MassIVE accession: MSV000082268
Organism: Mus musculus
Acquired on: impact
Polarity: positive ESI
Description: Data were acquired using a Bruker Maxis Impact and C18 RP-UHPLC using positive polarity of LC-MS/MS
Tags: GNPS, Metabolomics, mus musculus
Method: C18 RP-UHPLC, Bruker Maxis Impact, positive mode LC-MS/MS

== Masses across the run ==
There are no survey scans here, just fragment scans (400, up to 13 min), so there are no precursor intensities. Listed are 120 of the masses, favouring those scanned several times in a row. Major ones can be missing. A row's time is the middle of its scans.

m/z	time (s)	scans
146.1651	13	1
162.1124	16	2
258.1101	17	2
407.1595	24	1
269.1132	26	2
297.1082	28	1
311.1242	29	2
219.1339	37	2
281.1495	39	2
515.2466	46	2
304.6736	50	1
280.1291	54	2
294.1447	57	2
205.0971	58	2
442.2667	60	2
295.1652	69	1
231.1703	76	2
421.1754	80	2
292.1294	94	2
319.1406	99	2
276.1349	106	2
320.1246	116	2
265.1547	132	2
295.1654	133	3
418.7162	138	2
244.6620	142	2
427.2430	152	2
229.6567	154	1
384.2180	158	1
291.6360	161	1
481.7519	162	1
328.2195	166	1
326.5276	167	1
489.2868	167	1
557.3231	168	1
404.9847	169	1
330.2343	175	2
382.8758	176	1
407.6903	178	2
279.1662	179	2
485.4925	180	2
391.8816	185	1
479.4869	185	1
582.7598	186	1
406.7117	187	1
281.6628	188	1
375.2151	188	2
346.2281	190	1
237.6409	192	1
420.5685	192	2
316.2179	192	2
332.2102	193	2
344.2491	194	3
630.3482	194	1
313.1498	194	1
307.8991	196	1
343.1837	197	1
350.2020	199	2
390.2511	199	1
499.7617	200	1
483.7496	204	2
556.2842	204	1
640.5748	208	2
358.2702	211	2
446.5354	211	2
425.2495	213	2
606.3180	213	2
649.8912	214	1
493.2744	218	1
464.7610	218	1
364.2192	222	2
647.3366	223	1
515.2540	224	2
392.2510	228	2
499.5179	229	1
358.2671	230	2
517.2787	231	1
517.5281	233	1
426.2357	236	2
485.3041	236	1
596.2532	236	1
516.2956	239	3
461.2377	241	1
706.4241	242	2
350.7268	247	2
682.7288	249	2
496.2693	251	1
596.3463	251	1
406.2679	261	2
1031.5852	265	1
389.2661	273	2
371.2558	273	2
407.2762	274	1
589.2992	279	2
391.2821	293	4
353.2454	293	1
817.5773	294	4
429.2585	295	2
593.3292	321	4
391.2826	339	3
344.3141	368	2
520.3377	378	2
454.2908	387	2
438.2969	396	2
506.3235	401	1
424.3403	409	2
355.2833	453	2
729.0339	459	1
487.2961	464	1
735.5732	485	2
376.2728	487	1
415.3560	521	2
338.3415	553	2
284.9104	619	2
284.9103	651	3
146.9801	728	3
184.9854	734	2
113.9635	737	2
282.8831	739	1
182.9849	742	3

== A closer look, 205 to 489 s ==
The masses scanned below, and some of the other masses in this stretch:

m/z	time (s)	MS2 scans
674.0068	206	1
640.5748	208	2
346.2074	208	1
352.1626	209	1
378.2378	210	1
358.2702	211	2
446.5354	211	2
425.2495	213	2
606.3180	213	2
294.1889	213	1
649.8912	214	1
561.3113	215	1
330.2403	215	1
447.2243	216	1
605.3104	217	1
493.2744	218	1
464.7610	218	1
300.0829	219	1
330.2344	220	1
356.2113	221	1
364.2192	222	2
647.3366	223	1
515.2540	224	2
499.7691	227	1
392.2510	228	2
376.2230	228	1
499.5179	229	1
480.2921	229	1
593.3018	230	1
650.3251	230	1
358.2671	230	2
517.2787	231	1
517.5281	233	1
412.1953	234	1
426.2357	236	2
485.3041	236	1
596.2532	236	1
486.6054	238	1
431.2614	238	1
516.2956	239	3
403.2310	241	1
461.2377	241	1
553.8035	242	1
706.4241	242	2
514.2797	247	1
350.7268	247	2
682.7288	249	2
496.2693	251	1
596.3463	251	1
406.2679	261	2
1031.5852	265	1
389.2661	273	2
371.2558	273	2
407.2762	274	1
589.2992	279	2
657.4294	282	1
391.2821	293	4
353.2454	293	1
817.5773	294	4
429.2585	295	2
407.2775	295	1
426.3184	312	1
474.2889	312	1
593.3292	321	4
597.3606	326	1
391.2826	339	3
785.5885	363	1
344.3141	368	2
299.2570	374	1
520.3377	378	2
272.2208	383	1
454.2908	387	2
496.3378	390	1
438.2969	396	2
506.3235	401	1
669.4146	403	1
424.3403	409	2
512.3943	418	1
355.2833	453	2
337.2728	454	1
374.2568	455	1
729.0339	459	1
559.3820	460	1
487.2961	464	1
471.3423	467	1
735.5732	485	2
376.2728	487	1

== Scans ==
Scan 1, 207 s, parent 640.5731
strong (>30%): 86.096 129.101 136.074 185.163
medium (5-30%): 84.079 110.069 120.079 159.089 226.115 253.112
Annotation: By mass alone: 86.096 C5H12N+, 84.079 C5H10N+. Possible markers: 86.096 (leucine or isoleucine immonium), 84.079 (lysine or pipecolate immonium).

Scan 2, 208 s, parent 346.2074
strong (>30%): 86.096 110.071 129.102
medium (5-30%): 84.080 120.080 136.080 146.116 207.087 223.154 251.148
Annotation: By mass alone: 86.096 C5H12N+, 84.080 C5H10N+. Possible markers: 86.096 (leucine or isoleucine immonium), 84.080 (lysine or pipecolate immonium).

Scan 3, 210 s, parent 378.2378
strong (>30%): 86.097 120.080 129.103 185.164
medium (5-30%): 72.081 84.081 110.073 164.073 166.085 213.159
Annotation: Tentatively Leu-Val-Phe, CC(C)CC(N)C(=O)NC(C(=O)NC(Cc1ccccc1)C(=O)O)C(C)C or a related isomer (C20H31N3O4, [M+H]+). (p = 0.52).
Candidates for C20H31N3O4 [M+H]+, with the chance of each:
Leu-Val-Phe, CC(C)CC(N)C(=O)NC(C(=O)NC(Cc1ccccc1)C(=O)O)C(C)C, p=17%
Ile-Val-Phe, CCC(C)C(N)C(=O)NC(C(=O)NC(Cc1ccccc1)C(=O)O)C(C)C, p=9%
Val-Ile-Phe, CCC(C)C(NC(=O)C(N)C(C)C)C(=O)NC(Cc1ccccc1)C(=O)O, p=3%
something else, p=71%
Peak formulas, by exact mass:
m/z 72.081 C4H10N+
m/z 84.081 C5H10N+
m/z 86.097 C5H12N+
m/z 166.085 C9H12NO2+
m/z 185.164 C10H21N2O+ loss of C10H11NO3
m/z 213.159 C11H21N2O2+ loss of C9H11NO2

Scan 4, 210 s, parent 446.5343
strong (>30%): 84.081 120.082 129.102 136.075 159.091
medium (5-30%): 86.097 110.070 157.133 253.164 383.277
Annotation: By mass alone: 86.097 C5H12N+, 84.081 C5H10N+. Possible markers: 86.097 (leucine or isoleucine immonium), 84.081 (lysine or pipecolate immonium).

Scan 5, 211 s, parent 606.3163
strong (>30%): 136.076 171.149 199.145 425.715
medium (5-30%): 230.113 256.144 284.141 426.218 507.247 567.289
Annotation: Not annotated.

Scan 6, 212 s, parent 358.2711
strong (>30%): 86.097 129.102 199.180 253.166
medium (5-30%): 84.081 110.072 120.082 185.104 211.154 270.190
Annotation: Likely formula C18H35N3O4 ([M+H]+, ion C18H36N3O4+). This scan alone may not settle the call. (p = 0.92).
Candidates for C18H35N3O4 [M+H]+, with the chance of each:
Leu-leu-leu, CC(C)CC(N)C(=O)NC(CC(C)C)C(=O)NC(CC(C)C)C(=O)O, p=12%
Leu-Leu-Ile, CCC(C)C(NC(=O)C(CC(C)C)NC(=O)C(N)CC(C)C)C(=O)O, p=3%
Ile-Ile-Ile, CCC(C)C(N)C(=O)NC(C(=O)NC(C(=O)O)C(C)CC)C(C)CC, p=3%
something else, p=82%
Peak formulas, by exact mass:
m/z 84.081 C5H10N+
m/z 86.097 C5H12N+
m/z 199.180 C11H23N2O+ loss of C7H13NO3

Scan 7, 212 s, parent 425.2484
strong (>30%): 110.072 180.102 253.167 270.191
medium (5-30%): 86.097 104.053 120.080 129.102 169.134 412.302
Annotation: By mass alone: 86.097 C5H12N+. Possible markers: 86.097 (leucine or isoleucine immonium).

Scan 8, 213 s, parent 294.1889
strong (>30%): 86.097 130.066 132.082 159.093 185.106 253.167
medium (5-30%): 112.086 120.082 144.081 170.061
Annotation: By mass alone: 86.097 C5H12N+. Possible markers: 86.097 (leucine or isoleucine immonium).

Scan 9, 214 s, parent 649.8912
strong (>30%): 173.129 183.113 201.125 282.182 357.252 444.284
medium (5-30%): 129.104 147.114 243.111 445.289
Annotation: Unknown.

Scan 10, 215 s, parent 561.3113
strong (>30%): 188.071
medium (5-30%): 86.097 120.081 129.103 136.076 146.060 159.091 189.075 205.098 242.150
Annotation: By mass alone: 86.097 C5H12N+. Possible markers: 86.097 (leucine or isoleucine immonium).

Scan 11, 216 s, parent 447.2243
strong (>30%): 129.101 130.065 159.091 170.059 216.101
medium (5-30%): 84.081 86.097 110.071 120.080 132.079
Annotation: Likely formula C22H30N4O6 ([M+H]+, ion C22H31N4O6+). (p = 0.98).
Candidates for C22H30N4O6 [M+H]+, with the chance of each:
CC(C)CC(NC(=O)C(CCC(=O)O)NC(=O)C(N)Cc1c[nH]c2ccccc12)C(=O)O, p=13%
CCC(C)C(NC(=O)C(CCC(=O)O)NC(=O)C(N)Cc1c[nH]c2ccccc12)C(=O)O, p=7%
something else, p=80%
Peak formulas, by exact mass:
m/z 84.081 C5H10N+
m/z 86.097 C5H12N+
m/z 110.071 C5H8N3+
m/z 130.065 C9H8N+
m/z 132.079 C9H10N+
m/z 159.091 C10H11N2+
m/z 170.059 C11H8NO+
m/z 216.101 C13H14NO2+

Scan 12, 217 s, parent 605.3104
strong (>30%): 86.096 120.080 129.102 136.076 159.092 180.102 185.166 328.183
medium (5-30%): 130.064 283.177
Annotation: By mass alone: 86.096 C5H12N+. Possible markers: 86.096 (leucine or isoleucine immonium).

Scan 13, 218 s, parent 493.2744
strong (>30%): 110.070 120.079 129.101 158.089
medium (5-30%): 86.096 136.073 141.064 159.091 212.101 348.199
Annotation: By mass alone: 86.096 C5H12N+. Possible markers: 86.096 (leucine or isoleucine immonium).

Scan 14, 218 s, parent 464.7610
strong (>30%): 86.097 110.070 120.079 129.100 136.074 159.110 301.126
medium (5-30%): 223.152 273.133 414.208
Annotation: By mass alone: 86.097 C5H12N+. Possible markers: 86.097 (leucine or isoleucine immonium).

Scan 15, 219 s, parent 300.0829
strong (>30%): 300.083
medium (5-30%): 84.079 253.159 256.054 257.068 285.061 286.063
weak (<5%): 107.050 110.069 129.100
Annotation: By mass alone: 84.079 C5H10N+. Possible markers: 84.079 (lysine or pipecolate immonium).

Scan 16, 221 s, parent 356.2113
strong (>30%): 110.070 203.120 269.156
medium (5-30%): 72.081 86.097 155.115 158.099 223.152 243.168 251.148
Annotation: By mass alone: 86.097 C5H12N+, 72.081 C4H10N+.

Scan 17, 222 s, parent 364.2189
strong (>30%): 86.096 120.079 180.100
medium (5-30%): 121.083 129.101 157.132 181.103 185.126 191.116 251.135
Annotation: Best ion formula, uncertain: C19H30N3O4+. This scan alone may not settle the call. (p = 0.66).
Candidates for C19H29N3O4 [M+H]+, with the chance of each:
COC(=O)C(Cc1ccccc1)NC(=O)C(C)NC(=O)C(N)CC(C)C (in silico), p=9%
COC(=O)C(Cc1ccccc1)NC(=O)C(CC(C)C)NC(=O)C(C)N (in silico), p=3%
something else, p=88%
Peak formulas, by exact mass:
m/z 86.096 C5H12N+
m/z 157.132 C8H17N2O+
m/z 180.100 C10H14NO2+ loss of C9H16N2O2
m/z 185.126 C9H17N2O2+ loss of C10H13NO2
m/z 191.116 C11H15N2O+ loss of C8H15NO3
m/z 251.135 C13H19N2O3+ loss of C6H11NO

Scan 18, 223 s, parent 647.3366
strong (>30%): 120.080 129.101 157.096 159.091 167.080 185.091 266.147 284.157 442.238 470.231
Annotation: Unknown.

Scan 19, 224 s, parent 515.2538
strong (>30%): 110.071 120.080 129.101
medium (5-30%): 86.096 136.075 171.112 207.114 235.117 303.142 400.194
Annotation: Best ion formula, uncertain: C26H35N4O7+. This ion alone may not settle the call. (p = 0.60).
Peak formulas, by exact mass:
m/z 86.096 C5H12N+
m/z 110.071 C5H8N3+
m/z 136.075 C8H10NO+
m/z 171.112 C8H15N2O2+

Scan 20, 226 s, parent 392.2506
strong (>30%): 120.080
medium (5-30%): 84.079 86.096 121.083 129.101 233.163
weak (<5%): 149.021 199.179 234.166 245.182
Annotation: Tentatively Phe-Leu-Ile, CCC(C)C(NC(=O)C(CC(C)C)NC(=O)C(N)Cc1ccccc1)C(=O)O or a related isomer (C21H33N3O4, [M+H]+). (p = 0.52).
Peak formulas, by exact mass:
m/z 84.079 C5H10N+
m/z 86.096 C5H12N+
m/z 233.163 C14H21N2O+ loss of C7H13NO3

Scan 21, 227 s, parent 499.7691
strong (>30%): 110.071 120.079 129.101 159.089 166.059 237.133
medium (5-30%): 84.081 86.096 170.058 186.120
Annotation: By mass alone: 86.096 C5H12N+, 84.081 C5H10N+. Possible markers: 86.096 (leucine or isoleucine immonium), 84.081 (lysine or pipecolate immonium).

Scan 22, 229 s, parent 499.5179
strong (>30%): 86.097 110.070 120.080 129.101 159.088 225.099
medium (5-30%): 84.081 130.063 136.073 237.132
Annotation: By mass alone: 86.097 C5H12N+, 84.081 C5H10N+. Possible markers: 86.097 (leucine or isoleucine immonium), 84.081 (lysine or pipecolate immonium). Ranked ion formulas (unconfirmed): C31H67N2O2+, score 0.09.

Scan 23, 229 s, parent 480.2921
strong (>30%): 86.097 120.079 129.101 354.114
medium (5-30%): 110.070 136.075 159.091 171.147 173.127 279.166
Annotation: By mass alone: 86.097 C5H12N+. Possible markers: 86.097 (leucine or isoleucine immonium).

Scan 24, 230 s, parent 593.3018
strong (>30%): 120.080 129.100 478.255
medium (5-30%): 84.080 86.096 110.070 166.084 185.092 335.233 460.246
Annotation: By mass alone: 86.096 C5H12N+, 84.080 C5H10N+. Possible markers: 86.096 (leucine or isoleucine immonium), 84.080 (lysine or pipecolate immonium).

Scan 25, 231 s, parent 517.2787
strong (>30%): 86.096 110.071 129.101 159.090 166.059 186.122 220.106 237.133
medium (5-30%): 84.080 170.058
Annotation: By mass alone: 86.096 C5H12N+, 84.080 C5H10N+. Possible markers: 86.096 (leucine or isoleucine immonium), 84.080 (lysine or pipecolate immonium).

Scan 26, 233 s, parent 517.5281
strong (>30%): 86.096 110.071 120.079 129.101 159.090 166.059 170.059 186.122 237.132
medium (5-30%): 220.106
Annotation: By mass alone: 86.096 C5H12N+. Possible markers: 86.096 (leucine or isoleucine immonium).

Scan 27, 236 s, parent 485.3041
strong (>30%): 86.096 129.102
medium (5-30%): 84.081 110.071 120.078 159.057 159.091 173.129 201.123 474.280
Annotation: By mass alone: 86.096 C5H12N+, 84.081 C5H10N+. Possible markers: 86.096 (leucine or isoleucine immonium), 84.081 (lysine or pipecolate immonium).

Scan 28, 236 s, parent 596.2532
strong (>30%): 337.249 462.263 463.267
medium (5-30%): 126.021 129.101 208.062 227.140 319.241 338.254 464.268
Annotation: Tentatively 3-Sulfocholyltaurine, CC(CCC(=O)NCCS(=O)(=O)O)C1CCC2C3C(O)CC4CC(OS(=O)(=O)O)CCC4(C)C3CC(O)C12C or a related isomer (C26H45NO10S2, [M+H]+). (p = 0.52).
Candidates for C26H45NO10S2 [M+H]+, with the chance of each:
3-Sulfocholyltaurine, CC(CCC(=O)NCCS(=O)(=O)O)C1CCC2C3C(O)CC4CC(OS(=O)(=O)O)CCC4(C)C3CC(O)C12C, p=40%
CC(CCC(=O)NCCS(=O)(=O)O)C1CCC2C3C(OS(=O)(=O)O)CC4CC(O)CCC4(C)C3CC(O)C12C, p=13%
CC(CCC(=O)NCCS(=O)(=O)O)C1CCC2C3C(OS(=O)(=O)O)C(O)C4CC(O)CCC4(C)C3CCC12C, p=6%
something else, p=41%
Peak formulas, by exact mass:
m/z 126.021 C2H8NO3S+
m/z 208.062 C7H14NO4S+
m/z 227.140 C16H19O+
m/z 337.249 C24H33O+

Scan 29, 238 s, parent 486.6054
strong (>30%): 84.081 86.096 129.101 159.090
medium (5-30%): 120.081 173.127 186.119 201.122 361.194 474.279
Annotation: By mass alone: 86.096 C5H12N+, 84.081 C5H10N+. Possible markers: 86.096 (leucine or isoleucine immonium), 84.081 (lysine or pipecolate immonium).

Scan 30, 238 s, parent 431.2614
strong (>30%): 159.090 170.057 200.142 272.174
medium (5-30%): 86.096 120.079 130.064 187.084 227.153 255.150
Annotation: Tentatively CCC(C)C(NC(=O)C(N)Cc1c[nH]c2ccccc12)C(=O)NC(CC(C)C)C(=O)O or a related isomer (C23H34N4O4, [M+H]+). (p = 0.52).
Candidates for C23H34N4O4 [M+H]+, with the chance of each:
CCC(C)C(NC(=O)C(N)Cc1c[nH]c2ccccc12)C(=O)NC(CC(C)C)C(=O)O, p=13%
CCC(C)C(NC(=O)C(CC(C)C)NC(=O)C(N)Cc1c[nH]c2ccccc12)C(=O)O, p=11%
CCC(C)C(NC(=O)C(NC(=O)C(N)Cc1c[nH]c2ccccc12)C(C)CC)C(=O)O, p=9%
CC(C)CC(NC(=O)C(CC(C)C)NC(=O)C(N)Cc1c[nH]c2ccccc12)C(=O)O, p=9%
something else, p=58%
Peak formulas, by exact mass:
m/z 86.096 C5H12N+
m/z 130.064 C9H8N+
m/z 159.090 C10H11N2+
m/z 187.084 C11H11N2O+
m/z 200.142 C14H18N+
m/z 227.153 C15H19N2+
m/z 255.150 C16H19N2O+ loss of C7H16N2O3
m/z 272.174 C16H22N3O+ loss of C7H13NO3

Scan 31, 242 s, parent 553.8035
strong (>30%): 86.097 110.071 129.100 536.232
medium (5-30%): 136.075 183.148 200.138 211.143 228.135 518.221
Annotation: By mass alone: 86.097 C5H12N+. Possible markers: 86.097 (leucine or isoleucine immonium).

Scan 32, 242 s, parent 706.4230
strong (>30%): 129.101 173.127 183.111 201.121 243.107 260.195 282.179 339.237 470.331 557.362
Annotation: Ranked ion formulas (unconfirmed): C35H61N3NaO10+, score 0.13.

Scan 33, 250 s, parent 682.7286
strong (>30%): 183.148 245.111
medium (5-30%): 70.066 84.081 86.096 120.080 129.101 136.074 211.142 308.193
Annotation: By mass alone: 86.096 C5H12N+, 84.081 C5H10N+, 70.066 C4H8N+. Possible markers: 86.096 (leucine or isoleucine immonium), 70.066 (proline immonium).

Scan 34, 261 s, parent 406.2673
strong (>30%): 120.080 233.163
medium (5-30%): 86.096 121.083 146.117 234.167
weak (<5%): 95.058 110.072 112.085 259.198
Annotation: Likely formula C22H35N3O4 ([M+H]+, ion C22H36N3O4+). This scan alone may not settle the call. (p = 0.92).
Peak formulas, by exact mass:
m/z 86.096 C5H12N+
m/z 146.117 C7H16NO2+
m/z 233.163 C14H21N2O+ loss of C8H15NO3
m/z 259.198 C13H27N2O3+ loss of C9H9NO

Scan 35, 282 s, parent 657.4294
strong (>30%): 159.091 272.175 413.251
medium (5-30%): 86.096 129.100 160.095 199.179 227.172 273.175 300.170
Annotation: Likely formula C35H56N6O6 ([M+H]+, ion C35H57N6O6+). (p = 0.89).
Peak formulas, by exact mass:
m/z 86.096 C5H12N+
m/z 159.091 C10H11N2+
m/z 199.179 C11H23N2O+
m/z 227.172 C12H23N2O2+
m/z 272.175 C16H22N3O+
m/z 300.170 C17H22N3O2+

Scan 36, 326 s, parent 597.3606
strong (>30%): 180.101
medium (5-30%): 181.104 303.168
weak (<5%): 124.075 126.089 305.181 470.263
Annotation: Tentatively Stercobilinogen, CCC1C(=O)NC(Cc2[nH]c(Cc3[nH]c(CC4NC(=O)C(C)C4CC)c(C)c3CCC(=O)O)c(CCC(=O)O)c2C)C1C (C33H48N4O6, [M+H]+). (p = 0.70). Class: Tetrapyrroles and derivatives.
Candidates for C33H48N4O6 [M+H]+, with the chance of each:
Stercobilinogen, CCC1C(=O)NC(Cc2[nH]c(Cc3[nH]c(CC4NC(=O)C(C)C4CC)c(C)c3CCC(=O)O)c(CCC(=O)O)c2C)C1C, p=70%
something else, p=30%
Peak formulas, by exact mass:
m/z 180.101 C10H14NO2+
m/z 305.181 C12H25N4O5+

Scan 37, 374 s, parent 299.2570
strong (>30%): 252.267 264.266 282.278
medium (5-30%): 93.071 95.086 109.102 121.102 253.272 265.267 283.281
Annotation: By mass alone: 109.102 C8H13+, 95.086 C7H11+, 93.071 C7H9+.

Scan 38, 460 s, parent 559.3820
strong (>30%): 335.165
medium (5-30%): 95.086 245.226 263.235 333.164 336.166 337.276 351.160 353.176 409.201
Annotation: By mass alone: 95.086 C7H11+.

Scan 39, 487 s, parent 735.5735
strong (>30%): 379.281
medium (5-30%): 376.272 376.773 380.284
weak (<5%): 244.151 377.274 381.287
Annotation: Composition C42H80NaO8+; not identified further. This scan alone may not settle the call. (p = 0.90)

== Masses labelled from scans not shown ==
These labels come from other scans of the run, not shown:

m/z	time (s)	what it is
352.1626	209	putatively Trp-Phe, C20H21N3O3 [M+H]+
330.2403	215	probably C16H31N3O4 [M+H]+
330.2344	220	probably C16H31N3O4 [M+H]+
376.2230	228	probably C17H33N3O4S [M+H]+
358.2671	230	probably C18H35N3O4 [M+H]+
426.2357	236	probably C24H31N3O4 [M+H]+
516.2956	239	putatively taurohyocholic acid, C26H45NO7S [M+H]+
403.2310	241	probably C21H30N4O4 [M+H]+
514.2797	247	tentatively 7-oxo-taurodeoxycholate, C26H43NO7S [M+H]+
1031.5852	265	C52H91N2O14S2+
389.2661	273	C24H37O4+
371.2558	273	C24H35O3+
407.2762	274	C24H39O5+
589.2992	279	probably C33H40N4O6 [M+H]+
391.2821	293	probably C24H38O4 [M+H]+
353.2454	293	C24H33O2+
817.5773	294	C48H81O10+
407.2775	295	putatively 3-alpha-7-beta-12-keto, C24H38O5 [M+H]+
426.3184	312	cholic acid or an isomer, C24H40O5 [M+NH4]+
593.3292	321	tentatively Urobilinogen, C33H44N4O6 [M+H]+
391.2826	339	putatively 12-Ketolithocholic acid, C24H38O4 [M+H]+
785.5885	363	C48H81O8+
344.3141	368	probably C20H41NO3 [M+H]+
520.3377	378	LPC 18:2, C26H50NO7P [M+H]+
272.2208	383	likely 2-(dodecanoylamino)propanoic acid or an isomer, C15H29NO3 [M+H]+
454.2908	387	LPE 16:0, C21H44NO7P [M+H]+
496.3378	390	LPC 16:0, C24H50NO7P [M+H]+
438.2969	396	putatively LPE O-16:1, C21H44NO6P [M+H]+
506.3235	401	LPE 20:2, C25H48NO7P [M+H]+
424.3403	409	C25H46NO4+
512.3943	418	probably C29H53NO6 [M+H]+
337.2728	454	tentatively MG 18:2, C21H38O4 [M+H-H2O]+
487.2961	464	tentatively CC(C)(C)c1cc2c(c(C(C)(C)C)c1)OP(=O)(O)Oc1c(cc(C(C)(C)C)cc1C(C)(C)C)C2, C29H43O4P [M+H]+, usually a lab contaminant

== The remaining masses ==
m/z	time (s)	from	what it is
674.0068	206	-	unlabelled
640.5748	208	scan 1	unlabelled
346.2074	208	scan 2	unlabelled
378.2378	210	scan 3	tentatively Leu-Val-Phe or an isomer, C20H31N3O4 [M+H]+
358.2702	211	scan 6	probably C18H35N3O4 [M+H]+
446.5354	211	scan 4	unlabelled
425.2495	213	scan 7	unlabelled
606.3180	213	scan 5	unlabelled
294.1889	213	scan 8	unlabelled
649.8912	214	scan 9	unlabelled
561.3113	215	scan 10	unlabelled
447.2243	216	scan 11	probably C22H30N4O6 [M+H]+
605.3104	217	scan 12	unlabelled
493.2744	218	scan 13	unlabelled
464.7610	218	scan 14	unlabelled
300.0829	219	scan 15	unlabelled
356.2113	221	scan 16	unlabelled
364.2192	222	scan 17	tentatively C19H30N3O4+
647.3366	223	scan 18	unlabelled
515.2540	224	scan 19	tentatively C26H35N4O7+
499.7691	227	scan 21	unlabelled
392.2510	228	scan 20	tentatively Phe-Leu-Ile or an isomer, C21H33N3O4 [M+H]+
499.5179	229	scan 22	unlabelled
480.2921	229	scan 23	unlabelled
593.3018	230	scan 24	unlabelled
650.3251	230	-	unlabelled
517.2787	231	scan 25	unlabelled
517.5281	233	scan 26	unlabelled
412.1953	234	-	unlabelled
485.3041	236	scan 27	unlabelled
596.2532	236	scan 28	tentatively 3-Sulfocholyltaurine or an isomer, C26H45NO10S2 [M+H]+
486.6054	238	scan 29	unlabelled
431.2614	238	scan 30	tentatively CCC(C)C(NC(=O)C(N)Cc1c[nH]c2ccccc12)C(=O)NC(CC(C)C)C(=O)O or an isomer, C23H34N4O4 [M+H]+
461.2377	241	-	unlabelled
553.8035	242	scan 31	unlabelled
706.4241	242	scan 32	unlabelled
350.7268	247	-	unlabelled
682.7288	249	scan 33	unlabelled
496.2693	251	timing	probably [M+H-H2O]+ of the molecule that gives 514.2797 (tentatively 7-oxo-taurodeoxycholate)
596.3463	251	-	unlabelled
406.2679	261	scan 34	probably C22H35N3O4 [M+H]+
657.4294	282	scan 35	probably C35H56N6O6 [M+H]+
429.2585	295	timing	probably [M+Na]+ of the molecule that gives 407.2775 (putatively 3-alpha-7-beta-12-keto)
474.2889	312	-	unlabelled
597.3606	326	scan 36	tentatively Stercobilinogen, C33H48N4O6 [M+H]+
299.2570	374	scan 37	unlabelled
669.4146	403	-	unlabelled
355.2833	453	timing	probably [M+H]+ of the molecule that gives 337.2728 (tentatively MG 18:2)
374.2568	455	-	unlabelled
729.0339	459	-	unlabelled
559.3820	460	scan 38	unlabelled
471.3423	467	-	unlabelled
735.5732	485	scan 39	probably C42H80NaO8+
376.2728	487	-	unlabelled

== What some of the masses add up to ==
- At 247 s, 2 masses probably come from one molecule, tentatively 7-oxo-taurodeoxycholate (C26H43NO7S): 514.2797 [M+H]+ and 496.2693 [M+H-H2O]+.
- At 295 s, 2 masses probably come from one molecule, putatively 3-alpha-7-beta-12-keto (C24H38O5): 407.2775 [M+H]+ and 429.2585 [M+Na]+.
- At 454 s, 2 masses probably come from one molecule, tentatively MG 18:2 (C21H38O4): 337.2728 [M+H-H2O]+ and 355.2833 [M+H]+.